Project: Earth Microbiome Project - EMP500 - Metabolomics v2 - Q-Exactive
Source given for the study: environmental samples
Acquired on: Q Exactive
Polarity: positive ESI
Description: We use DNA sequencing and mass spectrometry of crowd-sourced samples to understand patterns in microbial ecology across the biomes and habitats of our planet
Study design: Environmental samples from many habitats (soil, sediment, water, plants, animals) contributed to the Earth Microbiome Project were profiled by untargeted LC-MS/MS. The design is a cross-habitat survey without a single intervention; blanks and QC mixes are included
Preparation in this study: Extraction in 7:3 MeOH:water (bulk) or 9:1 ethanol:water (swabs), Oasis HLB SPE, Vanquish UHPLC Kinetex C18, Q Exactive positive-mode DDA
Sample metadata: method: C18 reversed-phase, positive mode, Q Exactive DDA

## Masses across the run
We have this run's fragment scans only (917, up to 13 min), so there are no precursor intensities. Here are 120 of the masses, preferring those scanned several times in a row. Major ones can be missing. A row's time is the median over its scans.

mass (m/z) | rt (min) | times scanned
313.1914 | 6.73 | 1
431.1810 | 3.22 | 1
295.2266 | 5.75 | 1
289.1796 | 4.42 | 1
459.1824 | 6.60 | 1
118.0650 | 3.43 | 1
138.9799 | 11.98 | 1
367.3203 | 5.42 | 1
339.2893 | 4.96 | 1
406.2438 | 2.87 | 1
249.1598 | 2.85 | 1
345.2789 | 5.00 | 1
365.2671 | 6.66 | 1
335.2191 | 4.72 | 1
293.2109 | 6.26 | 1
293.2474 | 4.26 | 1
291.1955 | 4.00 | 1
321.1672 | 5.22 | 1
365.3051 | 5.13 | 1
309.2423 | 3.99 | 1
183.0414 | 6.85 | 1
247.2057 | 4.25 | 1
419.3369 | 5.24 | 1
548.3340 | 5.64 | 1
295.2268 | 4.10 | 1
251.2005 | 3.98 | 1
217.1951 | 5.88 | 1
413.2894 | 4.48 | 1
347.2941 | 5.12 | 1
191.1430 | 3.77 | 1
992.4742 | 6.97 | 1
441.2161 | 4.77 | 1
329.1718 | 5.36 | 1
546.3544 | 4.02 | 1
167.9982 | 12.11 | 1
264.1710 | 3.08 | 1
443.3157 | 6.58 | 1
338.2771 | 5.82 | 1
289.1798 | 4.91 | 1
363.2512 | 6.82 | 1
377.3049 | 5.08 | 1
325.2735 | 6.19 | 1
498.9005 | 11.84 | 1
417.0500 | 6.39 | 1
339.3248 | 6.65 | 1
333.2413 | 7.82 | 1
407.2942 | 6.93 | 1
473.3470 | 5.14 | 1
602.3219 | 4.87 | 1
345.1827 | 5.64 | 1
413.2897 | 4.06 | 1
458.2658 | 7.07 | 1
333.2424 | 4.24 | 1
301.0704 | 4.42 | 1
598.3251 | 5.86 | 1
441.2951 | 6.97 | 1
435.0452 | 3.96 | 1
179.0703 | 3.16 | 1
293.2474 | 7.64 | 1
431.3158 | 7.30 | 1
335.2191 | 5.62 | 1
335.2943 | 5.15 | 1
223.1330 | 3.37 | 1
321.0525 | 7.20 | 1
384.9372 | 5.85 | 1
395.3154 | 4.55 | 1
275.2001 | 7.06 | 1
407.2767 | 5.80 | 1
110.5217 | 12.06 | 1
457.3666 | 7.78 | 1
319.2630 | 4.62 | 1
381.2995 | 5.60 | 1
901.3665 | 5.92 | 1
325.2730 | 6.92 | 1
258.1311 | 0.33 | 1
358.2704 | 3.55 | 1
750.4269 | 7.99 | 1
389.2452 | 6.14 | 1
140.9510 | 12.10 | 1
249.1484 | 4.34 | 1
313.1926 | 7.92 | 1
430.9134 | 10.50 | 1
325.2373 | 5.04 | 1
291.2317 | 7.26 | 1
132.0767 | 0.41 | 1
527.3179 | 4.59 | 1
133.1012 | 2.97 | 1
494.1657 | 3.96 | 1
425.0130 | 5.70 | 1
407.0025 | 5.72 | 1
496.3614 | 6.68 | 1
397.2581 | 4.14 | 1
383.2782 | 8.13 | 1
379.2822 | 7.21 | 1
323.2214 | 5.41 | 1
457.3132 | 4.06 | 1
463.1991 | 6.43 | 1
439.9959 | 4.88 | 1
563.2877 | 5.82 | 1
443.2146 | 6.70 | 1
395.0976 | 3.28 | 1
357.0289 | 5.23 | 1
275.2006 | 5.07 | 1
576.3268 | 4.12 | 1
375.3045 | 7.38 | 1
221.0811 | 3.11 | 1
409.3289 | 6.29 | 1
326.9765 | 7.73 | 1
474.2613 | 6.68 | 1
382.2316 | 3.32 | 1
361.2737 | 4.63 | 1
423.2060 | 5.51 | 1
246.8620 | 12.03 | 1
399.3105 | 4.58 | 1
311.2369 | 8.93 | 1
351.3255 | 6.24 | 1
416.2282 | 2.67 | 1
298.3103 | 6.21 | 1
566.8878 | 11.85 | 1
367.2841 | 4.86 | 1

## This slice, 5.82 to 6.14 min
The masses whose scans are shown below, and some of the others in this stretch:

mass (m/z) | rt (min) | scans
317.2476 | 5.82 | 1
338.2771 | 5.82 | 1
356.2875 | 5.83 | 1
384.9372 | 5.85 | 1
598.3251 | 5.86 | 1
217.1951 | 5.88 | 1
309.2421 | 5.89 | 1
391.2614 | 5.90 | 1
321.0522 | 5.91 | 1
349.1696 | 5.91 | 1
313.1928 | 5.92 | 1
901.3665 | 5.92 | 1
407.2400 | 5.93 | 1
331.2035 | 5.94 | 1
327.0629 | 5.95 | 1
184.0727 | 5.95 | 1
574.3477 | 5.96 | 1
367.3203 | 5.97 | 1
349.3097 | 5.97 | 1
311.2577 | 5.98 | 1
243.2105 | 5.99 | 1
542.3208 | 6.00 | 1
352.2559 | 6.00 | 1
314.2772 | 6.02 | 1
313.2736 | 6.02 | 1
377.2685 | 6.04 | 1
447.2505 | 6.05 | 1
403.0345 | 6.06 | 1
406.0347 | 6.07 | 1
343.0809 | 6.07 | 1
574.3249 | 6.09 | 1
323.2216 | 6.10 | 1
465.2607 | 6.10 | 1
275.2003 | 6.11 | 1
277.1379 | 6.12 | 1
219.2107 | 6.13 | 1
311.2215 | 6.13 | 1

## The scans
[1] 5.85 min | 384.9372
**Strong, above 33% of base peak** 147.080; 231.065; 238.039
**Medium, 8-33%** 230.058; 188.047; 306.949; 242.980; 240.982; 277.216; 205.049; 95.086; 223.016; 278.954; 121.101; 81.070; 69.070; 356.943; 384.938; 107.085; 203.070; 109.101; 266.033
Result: Mass differences fit CO to 356.943. By mass alone: 109.101 C8H13+, 107.085 C8H11+, 95.086 C7H11+, 81.070 C6H9+, 69.070 C5H9+.

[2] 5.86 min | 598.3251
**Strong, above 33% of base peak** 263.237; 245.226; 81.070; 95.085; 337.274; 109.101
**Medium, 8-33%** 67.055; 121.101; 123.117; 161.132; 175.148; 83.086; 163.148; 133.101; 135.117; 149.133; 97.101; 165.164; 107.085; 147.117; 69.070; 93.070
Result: A weak lead: SQMG 18:2, C27H48O11S, [M+NH4]+. Estimated probability 0.57.
Peak formulas, by exact mass:
- 67.055: C5H7+
- 69.070: C5H9+
- 81.070: C6H9+
- 83.086: C6H11+
- 93.070: C7H9+
- 95.085: C7H11+
- 97.101: C7H13+
- 107.085: C8H11+
- 109.101: C8H13+
- 149.133: C11H17+
- 161.132: C12H17+
- 163.148: C12H19+
- 165.164: C12H21+
- 175.148: C13H19+
- 245.226: C18H29+
- 263.237: C18H31O+
- 337.274: C21H37O3+

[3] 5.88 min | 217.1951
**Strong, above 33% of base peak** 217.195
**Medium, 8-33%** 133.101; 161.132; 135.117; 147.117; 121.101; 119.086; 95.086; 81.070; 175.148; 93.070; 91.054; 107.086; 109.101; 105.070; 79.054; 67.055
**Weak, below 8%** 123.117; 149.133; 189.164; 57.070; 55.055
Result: Composition C16H25+; not identified further. Estimated probability 1.00.
Peak formulas, by exact mass:
- 55.055: C4H7+
- 57.070: C4H9+
- 67.055: C5H7+
- 79.054: C6H7+
- 81.070: C6H9+
- 91.054: C7H7+
- 93.070: C7H9+
- 95.086: C7H11+
- 105.070: C8H9+
- 107.086: C8H11+
- 109.101: C8H13+
- 119.086: C9H11+
- 149.133: C11H17+
- 161.132: C12H17+
- 175.148: C13H19+
- 189.164: C14H21+
- 217.195: precursor

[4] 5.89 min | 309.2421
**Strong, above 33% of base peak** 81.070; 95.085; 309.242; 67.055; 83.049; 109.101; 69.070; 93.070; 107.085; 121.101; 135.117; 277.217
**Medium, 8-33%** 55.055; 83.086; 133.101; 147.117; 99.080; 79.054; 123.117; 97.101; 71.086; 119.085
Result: Composition C19H33O3+; not identified further. Estimated probability 1.00.
Peak formulas, by exact mass:
- 55.055: C4H7+
- 67.055: C5H7+
- 69.070: C5H9+
- 71.086: C5H11+
- 79.054: C6H7+
- 81.070: C6H9+
- 83.049: C5H7O+
- 83.086: C6H11+
- 93.070: C7H9+
- 95.085: C7H11+
- 97.101: C7H13+
- 99.080: C6H11O+
- 107.085: C8H11+
- 109.101: C8H13+
- 119.085: C9H11+
- 277.217: C18H29O2+
- 309.242: precursor

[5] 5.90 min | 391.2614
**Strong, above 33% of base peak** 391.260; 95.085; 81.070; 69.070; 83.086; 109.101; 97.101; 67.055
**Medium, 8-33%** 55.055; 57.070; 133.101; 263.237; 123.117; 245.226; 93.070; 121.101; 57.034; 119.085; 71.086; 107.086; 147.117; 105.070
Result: By mass alone: 119.085 C9H11+, 109.101 C8H13+, 107.086 C8H11+, 105.070 C8H9+, 97.101 C7H13+, 95.085 C7H11+, 93.070 C7H9+, 83.086 C6H11+, 81.070 C6H9+, 71.086 C5H11+, 69.070 C5H9+, 67.055 C5H7+, 57.070 C4H9+, 57.034 C3H5O+, 55.055 C4H7+.

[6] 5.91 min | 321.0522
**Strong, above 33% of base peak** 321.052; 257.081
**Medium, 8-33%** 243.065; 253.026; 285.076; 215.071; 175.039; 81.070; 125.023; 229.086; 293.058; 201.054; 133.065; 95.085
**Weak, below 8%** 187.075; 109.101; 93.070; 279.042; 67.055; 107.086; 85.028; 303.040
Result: Likely formula C16H13ClO5 ([M+H]+, ion C16H14ClO5+). Estimated probability 0.76.
Peak formulas, by exact mass:
- 67.055: C5H7+
- 81.070: C6H9+
- 85.028: C4H5O2+
- 93.070: C7H9+
- 107.086: C8H11+
- 125.023: C6H5O3+
- 133.065: C9H9O+
- 175.039: C10H7O3+
- 187.075: C12H11O2+
- 201.054: C12H9O3+
- 215.071: C13H11O3+
- 229.086: C14H13O3+
- 243.065: C14H11O4+
- 253.026: C12H10ClO4+
- 257.081: C15H13O4+
- 279.042: C14H12ClO4+
- 285.076: C16H13O5+
- 293.058: C15H14ClO4+
- 321.052: precursor

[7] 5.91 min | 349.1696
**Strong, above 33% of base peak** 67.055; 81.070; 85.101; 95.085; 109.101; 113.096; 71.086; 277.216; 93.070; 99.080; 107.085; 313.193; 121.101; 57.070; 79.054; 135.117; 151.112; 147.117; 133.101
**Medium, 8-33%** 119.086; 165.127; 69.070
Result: Candidate ion formulas, none certain: C17H25N4O2S+, score 0.09. Mass differences fit HCl to 313.193. By mass alone: 165.127 C11H17O+, 151.112 C10H15O+, 119.086 C9H11+, 113.096 C7H13O+, 109.101 C8H13+, 107.085 C8H11+, 99.080 C6H11O+, 95.085 C7H11+, 93.070 C7H9+, 85.101 C6H13+, 81.070 C6H9+, 79.054 C6H7+, 71.086 C5H11+, 69.070 C5H9+, 67.055 C5H7+, 57.070 C4H9+.

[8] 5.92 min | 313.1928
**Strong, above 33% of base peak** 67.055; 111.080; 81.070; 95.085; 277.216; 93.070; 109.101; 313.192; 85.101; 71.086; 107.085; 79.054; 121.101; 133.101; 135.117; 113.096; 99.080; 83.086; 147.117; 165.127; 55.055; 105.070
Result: Candidate ion formulas, none certain: C17H30O3P+, score 0.33. Mass differences fit HCl to 277.216. By mass alone: 165.127 C11H17O+, 113.096 C7H13O+, 111.080 C7H11O+, 109.101 C8H13+, 107.085 C8H11+, 105.070 C8H9+, 99.080 C6H11O+, 95.085 C7H11+, 93.070 C7H9+, 85.101 C6H13+, 83.086 C6H11+, 81.070 C6H9+, 79.054 C6H7+, 71.086 C5H11+, 67.055 C5H7+, 55.055 C4H7+.

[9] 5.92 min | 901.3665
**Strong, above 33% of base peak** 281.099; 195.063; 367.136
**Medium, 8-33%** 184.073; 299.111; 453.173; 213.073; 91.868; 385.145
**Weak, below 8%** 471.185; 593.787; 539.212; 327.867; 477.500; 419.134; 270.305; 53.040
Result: Likely CC(O)CC(=O)OC(C)CC(=O)OC(C)CC(=O)OC(C)CC(=O)OC(C)CC(=O)OC(C)CC(=O)OC(C)CC(=O)OC(C)CC(=O)OC(C)CC(=O)OC(C)CC(=O)O (C40H62O21, [M+Na]+). Estimated probability 0.75.
Candidates for C40H62O21 [M+Na]+, with the chance of each:
- CC(O)CC(=O)OC(C)CC(=O)OC(C)CC(=O)OC(C)CC(=O)OC(C)CC(=O)OC(C)CC(=O)OC(C)CC(=O)OC(C)CC(=O)OC(C)CC(=O)OC(C)CC(=O)O: 0.75
- none of these: 0.25
Peak formulas, by exact mass:
- 195.063: C8H12NaO4+
- 213.073: C8H14NaO5+
- 281.099: C12H18NaO6+
- 367.136: C16H24NaO8+
- 419.134: C21H23O9+
- 453.173: C20H30NaO10+
- 471.185: C22H31O11+
- 539.212: C26H35O12+

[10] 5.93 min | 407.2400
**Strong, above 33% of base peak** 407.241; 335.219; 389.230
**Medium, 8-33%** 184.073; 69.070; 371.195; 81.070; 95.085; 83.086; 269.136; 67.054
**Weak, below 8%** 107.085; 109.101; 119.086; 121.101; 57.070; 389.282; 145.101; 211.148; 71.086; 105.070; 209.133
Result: Likely formula C21H36O6 ([M+Na]+, ion C21H36NaO6+). Estimated probability 0.72.
Peak formulas, by exact mass:
- 57.070: C4H9+
- 67.054: C5H7+
- 69.070: C5H9+
- 71.086: C5H11+
- 81.070: C6H9+
- 83.086: C6H11+
- 95.085: C7H11+
- 105.070: C8H9+
- 107.085: C8H11+
- 109.101: C8H13+
- 119.086: C9H11+
- 209.133: C16H17+
- 211.148: C16H19+
- 269.136: C12H22NaO5+
- 335.219: C18H32NaO4+
- 389.230: C21H34NaO5+
- 407.241: precursor

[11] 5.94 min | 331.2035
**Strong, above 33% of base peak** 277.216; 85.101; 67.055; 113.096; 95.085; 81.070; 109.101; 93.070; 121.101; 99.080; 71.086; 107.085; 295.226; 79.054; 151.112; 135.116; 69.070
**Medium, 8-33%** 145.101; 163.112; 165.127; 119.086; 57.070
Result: Candidate ion formulas, none certain: C19H32KO2+, score 0.16. Mass differences fit HCl to 295.226. By mass alone: 165.127 C11H17O+, 163.112 C11H15O+, 151.112 C10H15O+, 119.086 C9H11+, 113.096 C7H13O+, 109.101 C8H13+, 107.085 C8H11+, 99.080 C6H11O+, 95.085 C7H11+, 93.070 C7H9+, 85.101 C6H13+, 81.070 C6H9+, 79.054 C6H7+, 71.086 C5H11+, 69.070 C5H9+, 67.055 C5H7+, 57.070 C4H9+.

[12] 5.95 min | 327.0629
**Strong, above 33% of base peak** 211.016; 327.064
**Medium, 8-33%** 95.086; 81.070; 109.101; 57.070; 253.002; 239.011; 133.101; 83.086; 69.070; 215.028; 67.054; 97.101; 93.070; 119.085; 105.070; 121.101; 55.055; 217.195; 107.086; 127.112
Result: Candidate ion formulas, none certain: C14H16O7P+, score 0.71; C15H16ClO6+, score 0.24. If C14H16O7P+: fragments: 239.011 C10H8O5P+, 211.016 C9H8O4P+, 119.085 C9H11+, 109.101 C8H13+, 107.086 C8H11+, 105.070 C8H9+, 95.086 C7H11+, 93.070 C7H9+, 83.086 C6H11+, 81.070 C6H9+, 69.070 C5H9+, 67.054 C5H7+, 57.070 C4H9+, 55.055 C4H7+.

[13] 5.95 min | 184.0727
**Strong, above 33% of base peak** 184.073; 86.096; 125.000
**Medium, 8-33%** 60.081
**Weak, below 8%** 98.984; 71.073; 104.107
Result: Composition C5H15NO4P+; not identified further. Estimated probability 1.00.
Peak formulas, by exact mass:
- 60.081: C3H10N+
- 86.096: C5H12N+
- 98.984: H4O4P+
- 125.000: C2H6O4P+
- 184.073: precursor

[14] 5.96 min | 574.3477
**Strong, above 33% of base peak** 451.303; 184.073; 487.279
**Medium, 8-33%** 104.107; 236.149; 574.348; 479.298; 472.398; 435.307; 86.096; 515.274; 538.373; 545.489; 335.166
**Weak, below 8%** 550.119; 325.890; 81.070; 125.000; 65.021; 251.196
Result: Candidate ion formulas, none certain: C27H54NNaO8P+, score 0.84. If right, neutral C27H54NO8P, [M+Na]+. If C27H54NNaO8P+: peaks explained: 515.274 C24H45NaO8P+, 487.279 C23H45NaO7P+, 472.398 C27H54NO5+, 435.307 C24H44NaO5+, 236.149 C10H22NO5+, 104.107 C5H14NO+, 86.096 C5H12N+, 81.070 C6H9+. Mass differences fit C3H9N to 515.274.

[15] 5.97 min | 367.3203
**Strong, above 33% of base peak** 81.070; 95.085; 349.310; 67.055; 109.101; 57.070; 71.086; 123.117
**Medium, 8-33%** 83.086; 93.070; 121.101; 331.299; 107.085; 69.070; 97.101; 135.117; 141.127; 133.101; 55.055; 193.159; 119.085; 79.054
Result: Level 3: related to FA 22:1, with +CO (+27.9949 Da). That gives C23H42O3 ([M+H]+). The scaffold is a hypothesis.
Peak formulas, by exact mass:
- 55.055: C4H7+
- 57.070: C4H9+
- 67.055: C5H7+
- 69.070: C5H9+
- 71.086: C5H11+
- 79.054: C6H7+
- 81.070: C6H9+
- 83.086: C6H11+
- 93.070: C7H9+
- 95.085: C7H11+
- 97.101: C7H13+
- 107.085: C8H11+
- 109.101: C8H13+
- 193.159: C13H21O+
- 331.299: C23H39O+
- 349.310: C23H41O2+

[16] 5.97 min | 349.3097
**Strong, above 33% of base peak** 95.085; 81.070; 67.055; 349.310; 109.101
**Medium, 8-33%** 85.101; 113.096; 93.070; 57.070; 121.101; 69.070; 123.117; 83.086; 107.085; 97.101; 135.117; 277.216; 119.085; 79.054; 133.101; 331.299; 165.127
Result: Appears at about the same time as scan 15, and the two masses fit one molecule, C23H42O3, as [M+H]+ there and [M+H-H2O]+ here. The ion is then C23H41O2+.
Peak formulas, by exact mass:
- 57.070: C4H9+
- 67.055: C5H7+
- 69.070: C5H9+
- 79.054: C6H7+
- 81.070: C6H9+
- 83.086: C6H11+
- 85.101: C6H13+
- 93.070: C7H9+
- 95.085: C7H11+
- 97.101: C7H13+
- 107.085: C8H11+
- 109.101: C8H13+
- 113.096: C7H13O+
- 119.085: C9H11+
- 165.127: C11H17O+
- 331.299: C23H39O+
- 349.310: precursor

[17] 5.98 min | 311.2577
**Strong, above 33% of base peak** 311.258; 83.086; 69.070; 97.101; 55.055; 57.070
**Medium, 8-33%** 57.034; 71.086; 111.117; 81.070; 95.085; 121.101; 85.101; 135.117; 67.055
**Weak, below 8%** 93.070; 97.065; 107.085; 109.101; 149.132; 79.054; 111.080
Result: Likely formula C19H36O4 ([M+H-H2O]+, ion C19H35O3+). Estimated probability 0.89.
Peak formulas, by exact mass:
- 55.055: C4H7+
- 57.034: C3H5O+
- 57.070: C4H9+
- 67.055: C5H7+
- 69.070: C5H9+
- 71.086: C5H11+
- 79.054: C6H7+
- 81.070: C6H9+
- 83.086: C6H11+
- 85.101: C6H13+
- 93.070: C7H9+
- 95.085: C7H11+
- 97.065: C6H9O+
- 97.101: C7H13+
- 107.085: C8H11+
- 109.101: C8H13+
- 111.080: C7H11O+
- 111.117: C8H15+
- 149.132: C11H17+
- 311.258: precursor

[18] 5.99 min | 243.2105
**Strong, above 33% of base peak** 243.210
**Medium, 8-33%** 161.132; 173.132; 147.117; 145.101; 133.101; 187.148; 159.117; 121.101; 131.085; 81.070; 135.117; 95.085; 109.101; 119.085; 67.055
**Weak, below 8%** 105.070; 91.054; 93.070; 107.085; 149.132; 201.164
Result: Composition C18H27+; not identified further. Estimated probability 1.00.
Peak formulas, by exact mass:
- 67.055: C5H7+
- 81.070: C6H9+
- 91.054: C7H7+
- 93.070: C7H9+
- 95.085: C7H11+
- 105.070: C8H9+
- 107.085: C8H11+
- 109.101: C8H13+
- 119.085: C9H11+
- 149.132: C11H17+
- 159.117: C12H15+
- 161.132: C12H17+
- 173.132: C13H17+
- 187.148: C14H19+
- 201.164: C15H21+
- 243.210: precursor

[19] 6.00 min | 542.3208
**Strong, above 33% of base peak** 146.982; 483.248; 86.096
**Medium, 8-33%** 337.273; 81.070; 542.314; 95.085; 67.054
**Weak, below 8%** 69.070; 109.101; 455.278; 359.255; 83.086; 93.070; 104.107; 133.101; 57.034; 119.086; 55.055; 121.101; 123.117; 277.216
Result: Likely formula C26H50NO7P ([M+Na]+, ion C26H50NNaO7P+). Estimated probability 0.97.
Peak formulas, by exact mass:
- 67.054: C5H7+
- 69.070: C5H9+
- 81.070: C6H9+
- 83.086: C6H11+
- 86.096: C5H12N+
- 93.070: C7H9+
- 95.085: C7H11+
- 104.107: C5H14NO+
- 109.101: C8H13+
- 146.982: C2H5NaO4P+
- 337.273: C21H37O3+
- 359.255: C21H36NaO3+
- 483.248: C23H41NaO7P+

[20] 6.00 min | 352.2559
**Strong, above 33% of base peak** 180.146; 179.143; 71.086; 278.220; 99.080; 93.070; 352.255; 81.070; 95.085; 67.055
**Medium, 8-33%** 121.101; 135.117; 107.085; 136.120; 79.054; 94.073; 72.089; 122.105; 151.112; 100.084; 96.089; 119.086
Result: Composition C21H35O4+; not identified further. What was isolated is the M+1 isotope of that ion. Estimated probability 0.96.

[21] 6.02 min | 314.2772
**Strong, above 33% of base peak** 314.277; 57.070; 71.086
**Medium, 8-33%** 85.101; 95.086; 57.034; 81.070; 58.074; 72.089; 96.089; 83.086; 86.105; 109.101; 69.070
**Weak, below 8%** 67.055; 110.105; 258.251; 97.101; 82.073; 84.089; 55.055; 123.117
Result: Likely formula C19H36O3 ([M+H]+, ion C19H37O3+). What was isolated is the M+1 isotope of that ion. Estimated probability 0.75.

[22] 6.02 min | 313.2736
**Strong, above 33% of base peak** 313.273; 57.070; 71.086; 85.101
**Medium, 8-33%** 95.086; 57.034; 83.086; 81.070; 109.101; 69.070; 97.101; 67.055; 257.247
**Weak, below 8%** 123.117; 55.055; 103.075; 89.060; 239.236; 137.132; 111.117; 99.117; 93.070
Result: Composition C19H37O3+; not identified further. Estimated probability 1.00.
Peak formulas, by exact mass:
- 55.055: C4H7+
- 57.034: C3H5O+
- 57.070: C4H9+
- 67.055: C5H7+
- 69.070: C5H9+
- 71.086: C5H11+
- 81.070: C6H9+
- 83.086: C6H11+
- 85.101: C6H13+
- 95.086: C7H11+
- 97.101: C7H13+
- 103.075: C5H11O2+
- 109.101: C8H13+
- 137.132: C10H17+
- 239.236: C16H31O+
- 257.247: C16H33O2+
- 313.273: precursor

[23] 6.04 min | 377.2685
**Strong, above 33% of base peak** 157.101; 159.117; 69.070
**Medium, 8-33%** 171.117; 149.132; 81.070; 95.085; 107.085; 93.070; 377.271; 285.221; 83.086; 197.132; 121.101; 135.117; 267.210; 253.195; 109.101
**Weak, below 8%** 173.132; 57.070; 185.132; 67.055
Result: Best ion formula, uncertain: C23H37O4+. Estimated probability 0.70.
Peak formulas, by exact mass:
- 57.070: C4H9+
- 67.055: C5H7+
- 69.070: C5H9+
- 81.070: C6H9+
- 83.086: C6H11+
- 93.070: C7H9+
- 95.085: C7H11+
- 107.085: C8H11+
- 109.101: C8H13+
- 149.132: C11H17+
- 157.101: C12H13+
- 159.117: C12H15+
- 171.117: C13H15+
- 173.132: C13H17+
- 185.132: C14H17+
- 197.132: C15H17+
- 267.210: C20H27+
- 285.221: C20H29O+
- 377.271: precursor

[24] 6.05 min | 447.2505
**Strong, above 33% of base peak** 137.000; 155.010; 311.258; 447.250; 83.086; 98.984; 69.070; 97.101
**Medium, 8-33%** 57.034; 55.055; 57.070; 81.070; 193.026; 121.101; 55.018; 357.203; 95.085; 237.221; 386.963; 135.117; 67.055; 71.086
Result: Best ion formula, uncertain: C22H40O7P+. Another ion of the same compound would help confirm this. Estimated probability 0.66.
Peak formulas, by exact mass:
- 55.018: C3H3O+
- 55.055: C4H7+
- 57.034: C3H5O+
- 57.070: C4H9+
- 67.055: C5H7+
- 69.070: C5H9+
- 71.086: C5H11+
- 81.070: C6H9+
- 83.086: C6H11+
- 95.085: C7H11+
- 97.101: C7H13+
- 98.984: H4O4P+
- 137.000: C3H6O4P+
- 155.010: C3H8O5P+
- 193.026: C6H10O5P+
- 237.221: C16H29O+
- 311.258: C19H35O3+
- 357.203: C15H34O7P+
- 447.250: precursor

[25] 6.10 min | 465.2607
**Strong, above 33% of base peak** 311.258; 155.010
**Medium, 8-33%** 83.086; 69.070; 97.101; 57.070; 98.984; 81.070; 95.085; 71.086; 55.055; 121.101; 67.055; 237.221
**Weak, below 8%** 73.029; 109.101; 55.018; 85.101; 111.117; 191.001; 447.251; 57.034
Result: A weak lead: LPG 16:1, C22H43O9P, [M+H-H2O]+. Estimated probability 0.59.
Peak formulas, by exact mass:
- 55.018: C3H3O+
- 55.055: C4H7+
- 57.034: C3H5O+
- 57.070: C4H9+
- 67.055: C5H7+
- 69.070: C5H9+
- 71.086: C5H11+
- 73.029: C3H5O2+
- 81.070: C6H9+
- 83.086: C6H11+
- 85.101: C6H13+
- 95.085: C7H11+
- 97.101: C7H13+
- 98.984: H4O4P+
- 109.101: C8H13+
- 111.117: C8H15+
- 155.010: C3H8O5P+
- 237.221: C16H29O+
- 311.258: C19H35O3+
- 447.251: C22H40O7P+

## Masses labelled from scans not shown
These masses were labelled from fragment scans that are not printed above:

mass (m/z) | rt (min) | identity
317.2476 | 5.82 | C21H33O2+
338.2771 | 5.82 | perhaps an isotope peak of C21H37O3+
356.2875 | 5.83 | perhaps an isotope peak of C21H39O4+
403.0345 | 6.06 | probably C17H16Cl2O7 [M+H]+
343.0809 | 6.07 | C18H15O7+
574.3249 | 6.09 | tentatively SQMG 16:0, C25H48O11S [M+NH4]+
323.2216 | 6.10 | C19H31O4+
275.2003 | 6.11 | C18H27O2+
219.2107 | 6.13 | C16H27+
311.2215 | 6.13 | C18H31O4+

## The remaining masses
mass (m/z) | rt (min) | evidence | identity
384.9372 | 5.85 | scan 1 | not assigned
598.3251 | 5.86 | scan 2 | tentatively SQMG 18:2, C27H48O11S [M+NH4]+
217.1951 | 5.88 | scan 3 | C16H25+
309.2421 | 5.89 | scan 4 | C19H33O3+
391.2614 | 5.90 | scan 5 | not assigned
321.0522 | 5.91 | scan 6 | probably C16H13ClO5 [M+H]+
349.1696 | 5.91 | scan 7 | not assigned
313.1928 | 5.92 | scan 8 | not assigned
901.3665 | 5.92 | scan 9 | likely CC(O)CC(=O)OC(C)CC(=O)OC(C)CC(=O)OC(C)CC(=O)OC(C)CC(=O)OC(C)CC(=O)OC(C)CC(=O)OC(C)CC(=O)OC(C)CC(=O)OC(C)CC(=O)O, C40H62O21 [M+Na]+
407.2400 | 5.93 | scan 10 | probably C21H36O6 [M+Na]+
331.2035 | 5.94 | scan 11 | not assigned
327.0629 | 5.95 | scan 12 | not assigned
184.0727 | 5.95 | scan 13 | C5H15NO4P+
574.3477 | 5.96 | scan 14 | not assigned
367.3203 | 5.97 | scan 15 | probably C23H42O3 [M+H]+
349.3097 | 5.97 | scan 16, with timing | probably [M+H-H2O]+ of the molecule that gives 367.3203 (C23H42O3)
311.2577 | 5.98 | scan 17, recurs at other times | probably C19H36O4 [M+H-H2O]+ (perhaps background, or a peak's tail)
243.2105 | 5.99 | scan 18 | C18H27+
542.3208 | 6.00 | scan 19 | probably C26H50NO7P [M+Na]+
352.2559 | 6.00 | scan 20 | perhaps an isotope peak of C21H35O4+
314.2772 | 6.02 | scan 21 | perhaps an isotope peak of C19H37O3+
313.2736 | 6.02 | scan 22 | C19H37O3+
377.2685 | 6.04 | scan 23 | tentatively C23H37O4+
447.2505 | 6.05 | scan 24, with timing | probably [M+H-2H2O]+ of the molecule that gives 465.2607 (tentatively LPG 16:1)
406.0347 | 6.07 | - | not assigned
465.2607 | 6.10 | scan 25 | tentatively LPG 16:1, C22H43O9P [M+H-H2O]+
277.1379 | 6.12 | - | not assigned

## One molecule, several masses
- At 5.97 min, 2 masses probably come from one molecule, C23H42O3: 367.3203 [M+H]+ and 349.3097 [M+H-H2O]+.
- At 6.10 min, 2 masses probably come from one molecule, tentatively LPG 16:1 (C22H43O9P): 465.2607 [M+H-H2O]+ and 447.2505 [M+H-2H2O]+.